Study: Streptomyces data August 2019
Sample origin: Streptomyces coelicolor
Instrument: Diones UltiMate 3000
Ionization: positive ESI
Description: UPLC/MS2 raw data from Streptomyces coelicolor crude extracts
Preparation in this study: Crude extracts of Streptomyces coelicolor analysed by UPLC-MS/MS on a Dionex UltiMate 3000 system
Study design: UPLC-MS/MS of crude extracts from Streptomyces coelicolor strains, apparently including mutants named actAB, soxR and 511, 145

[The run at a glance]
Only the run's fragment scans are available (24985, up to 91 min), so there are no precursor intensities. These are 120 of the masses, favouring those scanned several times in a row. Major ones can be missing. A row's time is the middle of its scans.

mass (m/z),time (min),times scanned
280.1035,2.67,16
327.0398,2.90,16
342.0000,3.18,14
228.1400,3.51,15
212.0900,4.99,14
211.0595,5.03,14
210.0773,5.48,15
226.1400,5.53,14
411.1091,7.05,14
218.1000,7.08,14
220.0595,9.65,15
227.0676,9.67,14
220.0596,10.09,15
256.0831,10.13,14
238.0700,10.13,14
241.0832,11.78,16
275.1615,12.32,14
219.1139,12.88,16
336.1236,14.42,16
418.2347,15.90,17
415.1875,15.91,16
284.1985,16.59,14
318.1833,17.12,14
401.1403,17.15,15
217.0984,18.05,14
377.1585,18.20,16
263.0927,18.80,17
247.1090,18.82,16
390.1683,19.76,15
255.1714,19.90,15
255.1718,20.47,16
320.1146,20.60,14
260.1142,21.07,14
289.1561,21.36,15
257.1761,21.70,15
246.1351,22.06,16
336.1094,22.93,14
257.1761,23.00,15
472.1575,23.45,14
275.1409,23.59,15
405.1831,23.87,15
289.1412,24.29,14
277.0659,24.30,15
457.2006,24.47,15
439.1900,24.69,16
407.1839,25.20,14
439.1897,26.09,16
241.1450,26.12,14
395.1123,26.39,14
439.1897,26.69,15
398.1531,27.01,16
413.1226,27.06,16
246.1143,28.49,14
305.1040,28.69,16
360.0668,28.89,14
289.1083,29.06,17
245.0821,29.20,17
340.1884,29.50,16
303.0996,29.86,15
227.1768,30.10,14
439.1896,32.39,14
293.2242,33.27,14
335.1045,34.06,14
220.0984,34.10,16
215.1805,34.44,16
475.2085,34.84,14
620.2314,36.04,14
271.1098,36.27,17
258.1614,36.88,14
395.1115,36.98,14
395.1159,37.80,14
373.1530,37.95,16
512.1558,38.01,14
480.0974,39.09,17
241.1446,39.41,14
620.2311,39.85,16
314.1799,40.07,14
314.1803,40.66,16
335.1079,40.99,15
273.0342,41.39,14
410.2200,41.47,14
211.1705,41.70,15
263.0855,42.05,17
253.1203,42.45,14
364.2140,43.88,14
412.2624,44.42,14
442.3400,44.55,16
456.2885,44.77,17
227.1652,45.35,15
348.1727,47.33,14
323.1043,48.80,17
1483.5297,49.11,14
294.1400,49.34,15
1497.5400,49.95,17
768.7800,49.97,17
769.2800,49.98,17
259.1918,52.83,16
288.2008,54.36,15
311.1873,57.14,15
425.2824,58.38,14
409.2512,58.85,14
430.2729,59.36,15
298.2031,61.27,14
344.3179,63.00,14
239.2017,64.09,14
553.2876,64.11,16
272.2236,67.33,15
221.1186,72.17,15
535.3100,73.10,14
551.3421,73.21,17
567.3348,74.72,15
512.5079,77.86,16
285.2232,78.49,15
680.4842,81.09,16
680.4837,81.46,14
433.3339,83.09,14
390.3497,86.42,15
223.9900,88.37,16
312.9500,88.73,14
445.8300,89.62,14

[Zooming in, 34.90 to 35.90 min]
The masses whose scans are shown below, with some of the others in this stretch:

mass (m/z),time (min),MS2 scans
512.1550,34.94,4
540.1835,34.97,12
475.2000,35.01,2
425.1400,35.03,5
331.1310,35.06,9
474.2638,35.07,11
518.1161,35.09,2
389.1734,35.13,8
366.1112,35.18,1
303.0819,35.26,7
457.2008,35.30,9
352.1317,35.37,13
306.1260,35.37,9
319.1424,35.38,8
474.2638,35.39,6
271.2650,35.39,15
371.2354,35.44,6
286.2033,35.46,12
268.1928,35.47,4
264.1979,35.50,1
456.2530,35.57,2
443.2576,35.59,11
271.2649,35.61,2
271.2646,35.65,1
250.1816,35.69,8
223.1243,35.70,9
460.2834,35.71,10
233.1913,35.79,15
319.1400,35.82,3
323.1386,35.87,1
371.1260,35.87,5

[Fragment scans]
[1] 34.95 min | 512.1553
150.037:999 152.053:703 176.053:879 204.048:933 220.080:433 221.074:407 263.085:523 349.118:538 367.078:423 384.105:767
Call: C22H30N3O7S2+; most likely C22H29N3O7S2 as [M+H]+. No structure assigned. Likely class: Carboxylic acids and derivatives.

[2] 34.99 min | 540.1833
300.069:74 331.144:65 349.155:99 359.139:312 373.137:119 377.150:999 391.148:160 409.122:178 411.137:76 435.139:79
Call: C27H30N3O7S+; most likely C27H29N3O7S as [M+H]+. No structure assigned.

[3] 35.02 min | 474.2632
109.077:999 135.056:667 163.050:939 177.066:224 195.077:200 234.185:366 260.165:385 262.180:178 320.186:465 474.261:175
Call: C25H36N3O6+; most likely C25H35N3O6 as [M+H]+. No structure assigned.

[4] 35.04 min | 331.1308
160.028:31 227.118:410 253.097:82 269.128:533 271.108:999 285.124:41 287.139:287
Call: C17H19N2O5+; most likely C17H18N2O5 as [M+H]+. No structure assigned.

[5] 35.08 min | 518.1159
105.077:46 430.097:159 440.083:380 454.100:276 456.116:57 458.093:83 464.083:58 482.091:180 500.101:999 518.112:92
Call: Losses from the precursor: CH2O2 + H2O to 454.100. Ion formula probably C24H24NO10S+.

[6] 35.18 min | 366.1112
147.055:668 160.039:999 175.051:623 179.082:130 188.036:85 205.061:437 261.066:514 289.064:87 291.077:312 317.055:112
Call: Losses from the precursor: C2H5NO2 to 291.077. C19H16N3O5+; most likely C19H15N3O5 as [M+H]+. No structure assigned.

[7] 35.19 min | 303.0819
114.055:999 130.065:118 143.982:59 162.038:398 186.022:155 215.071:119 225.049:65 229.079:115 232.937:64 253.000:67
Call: Losses from the precursor: C2H2O3 to 229.079. Fragments with one fitting formula: 130.065 C9H8N+, 114.055 C5H8NO2+. Candidate ion formulas, none certain: C15H15N2O3S+, score 0.85. Top candidate: [M+H]+ of C15H14N2O3S. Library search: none.

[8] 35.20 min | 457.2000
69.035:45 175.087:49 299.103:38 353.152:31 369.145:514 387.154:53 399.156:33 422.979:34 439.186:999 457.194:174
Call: Candidate ion formulas, none certain: C24H29N2O7+, score 0.76. Top candidate: [M+H]+ of C24H28N2O7. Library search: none.

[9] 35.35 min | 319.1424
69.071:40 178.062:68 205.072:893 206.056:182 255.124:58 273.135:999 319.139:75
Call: C15H19N4O4+; most likely C15H18N4O4 as [M+H]+. No structure assigned. Likely class: Carboxylic acids and derivatives.
Chance of each structure for C15H18N4O4 [M+H]+:
- CCC(C)C(NC(=O)c1ccc2nc(C)[nH]c(=O)c2n1)C(=O)O (in silico): 15%
- not listed: 85%

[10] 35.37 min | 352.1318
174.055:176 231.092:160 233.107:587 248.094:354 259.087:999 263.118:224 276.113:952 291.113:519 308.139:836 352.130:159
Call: The ion is C19H18N3O4+.

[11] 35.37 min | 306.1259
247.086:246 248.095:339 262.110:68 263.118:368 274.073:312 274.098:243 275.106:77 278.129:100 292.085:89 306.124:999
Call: C18H16N3O2+; most likely C18H15N3O2 as [M+H]+. No structure assigned.

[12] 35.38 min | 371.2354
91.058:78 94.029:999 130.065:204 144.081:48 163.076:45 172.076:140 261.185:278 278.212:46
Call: Fragments with one fitting formula: 130.065 C9H8N+, 94.029 C5H4NO+. Candidate ion formulas, none certain: C22H31N2O3+, score 0.55. Top candidate: [M+H]+ of C22H30N2O3. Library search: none.

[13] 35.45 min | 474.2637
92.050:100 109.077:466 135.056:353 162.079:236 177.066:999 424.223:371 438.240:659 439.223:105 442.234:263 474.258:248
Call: Losses from the precursor: 2 H2O to 438.240. C25H36N3O6+; most likely C25H35N3O6 as [M+H]+. No structure assigned.

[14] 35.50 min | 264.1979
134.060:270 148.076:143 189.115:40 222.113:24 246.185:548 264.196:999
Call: C16H26NO2+; most likely C16H25NO2 as [M+H]+. No structure assigned.

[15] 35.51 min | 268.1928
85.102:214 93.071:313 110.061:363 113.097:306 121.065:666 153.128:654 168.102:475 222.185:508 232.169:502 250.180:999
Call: The ion is C15H26NO3+.

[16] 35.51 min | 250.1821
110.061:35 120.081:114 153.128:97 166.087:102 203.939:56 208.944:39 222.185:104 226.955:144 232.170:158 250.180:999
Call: The ion is C15H24NO2+.

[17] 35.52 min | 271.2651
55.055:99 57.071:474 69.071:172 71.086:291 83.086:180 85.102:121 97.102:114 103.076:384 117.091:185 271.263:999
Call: C17H35O2+; most likely C17H34O2 as [M+H]+. No structure assigned. Likely class: Fatty Acyls.
Chance of each structure for C17H34O2 [M+H]+:
- Methyl hexadecanoate, CCCCCCCCCCCCCCCC(=O)OC: 38%
- not listed: 62%

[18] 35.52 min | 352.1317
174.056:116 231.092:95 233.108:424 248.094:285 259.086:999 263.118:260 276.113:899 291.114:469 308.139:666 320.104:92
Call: The ion is C19H18N3O4+.

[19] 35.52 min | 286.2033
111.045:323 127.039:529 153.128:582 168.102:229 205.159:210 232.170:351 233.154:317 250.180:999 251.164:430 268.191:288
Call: The ion is C15H28NO4+.

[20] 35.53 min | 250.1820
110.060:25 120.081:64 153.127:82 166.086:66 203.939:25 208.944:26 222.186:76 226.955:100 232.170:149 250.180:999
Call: The ion is C15H24NO2+.

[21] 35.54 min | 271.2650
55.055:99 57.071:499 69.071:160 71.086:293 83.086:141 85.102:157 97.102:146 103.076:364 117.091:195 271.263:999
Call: C17H35O2+; most likely C17H34O2 as [M+H]+. No structure assigned. Likely class: Fatty Acyls.
Chance of each structure for C17H34O2 [M+H]+:
- Methyl hexadecanoate, CCCCCCCCCCCCCCCC(=O)OC: 38%
- not listed: 62%

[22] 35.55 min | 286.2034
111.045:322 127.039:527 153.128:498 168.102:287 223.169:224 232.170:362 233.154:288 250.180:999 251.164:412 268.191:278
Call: The ion is C15H28NO4+.

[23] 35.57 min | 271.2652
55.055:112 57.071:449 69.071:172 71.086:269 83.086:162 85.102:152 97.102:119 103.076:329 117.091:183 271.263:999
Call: C17H35O2+; most likely C17H34O2 as [M+H]+. No structure assigned. Likely class: Fatty Acyls.
Chance of each structure for C17H34O2 [M+H]+:
- Methyl hexadecanoate, CCCCCCCCCCCCCCCC(=O)OC: 38%
- not listed: 62%

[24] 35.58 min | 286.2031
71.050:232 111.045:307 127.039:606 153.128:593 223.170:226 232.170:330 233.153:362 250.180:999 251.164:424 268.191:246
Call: The ion is C15H28NO4+.

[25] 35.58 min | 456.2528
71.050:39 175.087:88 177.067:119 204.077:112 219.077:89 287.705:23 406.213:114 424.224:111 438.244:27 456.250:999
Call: Losses from the precursor: CH4O to 424.224. Ion formula probably C25H34N3O5+.

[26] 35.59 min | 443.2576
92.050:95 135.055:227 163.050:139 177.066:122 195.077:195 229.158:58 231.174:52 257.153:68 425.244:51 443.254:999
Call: Losses from the precursor: H2O to 425.244. C25H35N2O5+; most likely C25H34N2O5 as [M+H]+. No structure assigned.

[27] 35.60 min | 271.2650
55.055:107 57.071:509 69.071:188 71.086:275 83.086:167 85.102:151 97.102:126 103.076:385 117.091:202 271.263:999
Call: C17H35O2+; most likely C17H34O2 as [M+H]+. No structure assigned.
Chance of each structure for C17H34O2 [M+H]+:
- Methyl hexadecanoate, CCCCCCCCCCCCCCCC(=O)OC: 38%
- not listed: 62%

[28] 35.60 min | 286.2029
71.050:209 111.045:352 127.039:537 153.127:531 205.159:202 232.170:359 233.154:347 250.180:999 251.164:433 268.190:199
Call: The ion is C15H28NO4+.

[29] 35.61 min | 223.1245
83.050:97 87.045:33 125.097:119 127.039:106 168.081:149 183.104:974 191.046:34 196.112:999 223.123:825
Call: C15H15N2+; most likely C15H14N2 as [M+H]+. No structure assigned.

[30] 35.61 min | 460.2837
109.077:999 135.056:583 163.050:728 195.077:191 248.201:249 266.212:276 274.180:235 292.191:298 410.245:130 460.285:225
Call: The ion is C25H38N3O5+.

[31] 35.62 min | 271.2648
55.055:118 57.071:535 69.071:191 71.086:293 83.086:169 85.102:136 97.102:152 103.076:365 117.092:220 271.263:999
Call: C17H35O2+; most likely C17H34O2 as [M+H]+. No structure assigned. Likely class: Fatty Acyls.
Chance of each structure for C17H34O2 [M+H]+:
- Methyl hexadecanoate, CCCCCCCCCCCCCCCC(=O)OC: 38%
- not listed: 62%

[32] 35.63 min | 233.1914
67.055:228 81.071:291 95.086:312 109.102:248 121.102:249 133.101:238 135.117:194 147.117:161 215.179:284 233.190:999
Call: The ion is C16H25O+.

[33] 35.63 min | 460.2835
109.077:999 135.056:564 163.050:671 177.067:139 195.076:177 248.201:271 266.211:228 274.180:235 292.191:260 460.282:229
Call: The ion is C25H38N3O5+.

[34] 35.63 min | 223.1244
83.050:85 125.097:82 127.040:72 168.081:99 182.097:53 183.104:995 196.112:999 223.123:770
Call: C15H15N2+; most likely C15H14N2 as [M+H]+. No structure assigned.

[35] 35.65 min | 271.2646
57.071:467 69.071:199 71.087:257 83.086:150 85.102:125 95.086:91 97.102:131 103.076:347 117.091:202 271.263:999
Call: C17H35O2+; most likely C17H34O2 as [M+H]+. No structure assigned.
Chance of each structure for C17H34O2 [M+H]+:
- Methyl hexadecanoate, CCCCCCCCCCCCCCCC(=O)OC: 38%
- not listed: 62%

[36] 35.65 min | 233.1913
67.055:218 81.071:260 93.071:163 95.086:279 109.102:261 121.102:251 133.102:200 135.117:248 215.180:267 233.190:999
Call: The ion is C16H25O+.

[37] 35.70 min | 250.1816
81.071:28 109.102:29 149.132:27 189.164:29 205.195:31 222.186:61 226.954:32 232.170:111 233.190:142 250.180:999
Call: Losses from the precursor: H2O to 232.170, CO to 222.186. C15H24NO2+; most likely C15H23NO2 as [M+H]+. No structure assigned.

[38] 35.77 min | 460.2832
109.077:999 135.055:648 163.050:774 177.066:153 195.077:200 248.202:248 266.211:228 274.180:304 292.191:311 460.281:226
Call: The ion is C25H38N3O5+.

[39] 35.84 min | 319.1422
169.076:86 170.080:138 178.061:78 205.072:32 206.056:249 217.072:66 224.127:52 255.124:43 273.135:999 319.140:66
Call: C15H19N4O4+; most likely C15H18N4O4 as [M+H]+. No structure assigned.
Chance of each structure for C15H18N4O4 [M+H]+:
- CCC(C)C(NC(=O)c1ccc2nc(C)[nH]c(=O)c2n1)C(=O)O (in silico): 15%
- not listed: 85%

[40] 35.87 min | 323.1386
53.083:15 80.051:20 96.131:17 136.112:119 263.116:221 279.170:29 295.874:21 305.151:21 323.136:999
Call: Losses from the precursor: C2H4O2 to 263.116. Ion formula probably C17H20N2NaO3+.

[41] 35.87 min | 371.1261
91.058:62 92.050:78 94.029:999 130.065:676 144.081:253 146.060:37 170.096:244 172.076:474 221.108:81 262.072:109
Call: Ion formula probably C19H19N2O6+.

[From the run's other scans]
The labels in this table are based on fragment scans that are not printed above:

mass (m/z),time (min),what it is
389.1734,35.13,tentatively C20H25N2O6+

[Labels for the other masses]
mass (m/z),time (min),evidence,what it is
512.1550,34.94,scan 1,probably C22H29N3O7S2 [M+H]+
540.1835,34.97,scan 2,probably C27H29N3O7S [M+H]+
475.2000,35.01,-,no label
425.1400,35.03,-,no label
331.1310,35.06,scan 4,probably C17H18N2O5 [M+H]+
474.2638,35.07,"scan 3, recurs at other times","probably C25H35N3O6 [M+H]+ (perhaps background, or a peak's tail)"
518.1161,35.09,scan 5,tentatively C24H24NO10S+
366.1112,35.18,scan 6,probably C19H15N3O5 [M+H]+
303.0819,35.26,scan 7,no label
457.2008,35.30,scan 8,no label
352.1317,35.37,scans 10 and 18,C19H18N3O4+
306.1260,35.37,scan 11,probably C18H15N3O2 [M+H]+
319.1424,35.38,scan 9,probably C15H18N4O4 [M+H]+
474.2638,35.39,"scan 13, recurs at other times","probably C25H35N3O6 [M+H]+ (perhaps background, or a peak's tail)"
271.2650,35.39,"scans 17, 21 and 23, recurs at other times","probably C17H34O2 [M+H]+ (perhaps background, or a peak's tail)"
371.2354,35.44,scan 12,no label
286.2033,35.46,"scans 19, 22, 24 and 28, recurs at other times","C15H28NO4+ (perhaps background, or a peak's tail)"
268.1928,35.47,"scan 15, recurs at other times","C15H26NO3+ (perhaps background, or a peak's tail)"
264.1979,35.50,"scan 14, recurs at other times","probably C16H25NO2 [M+H]+ (perhaps background, or a peak's tail)"
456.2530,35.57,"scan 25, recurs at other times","tentatively C25H34N3O5+ (perhaps background, or a peak's tail)"
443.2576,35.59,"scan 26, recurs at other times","probably C25H34N2O5 [M+H]+ (perhaps background, or a peak's tail)"
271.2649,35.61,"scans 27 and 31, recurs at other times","probably C17H34O2 [M+H]+ (perhaps background, or a peak's tail)"
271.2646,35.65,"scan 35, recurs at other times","probably C17H34O2 [M+H]+ (perhaps background, or a peak's tail)"
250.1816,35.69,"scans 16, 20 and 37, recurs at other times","probably C15H23NO2 [M+H]+ (perhaps background, or a peak's tail)"
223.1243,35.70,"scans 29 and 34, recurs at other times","probably C15H14N2 [M+H]+ (perhaps background, or a peak's tail)"
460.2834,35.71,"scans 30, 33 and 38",C25H38N3O5+
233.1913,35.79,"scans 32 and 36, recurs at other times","C16H25O+ (perhaps background, or a peak's tail)"
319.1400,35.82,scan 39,probably C15H18N4O4 [M+H]+
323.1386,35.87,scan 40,tentatively C17H20N2NaO3+
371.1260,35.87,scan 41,tentatively C19H19N2O6+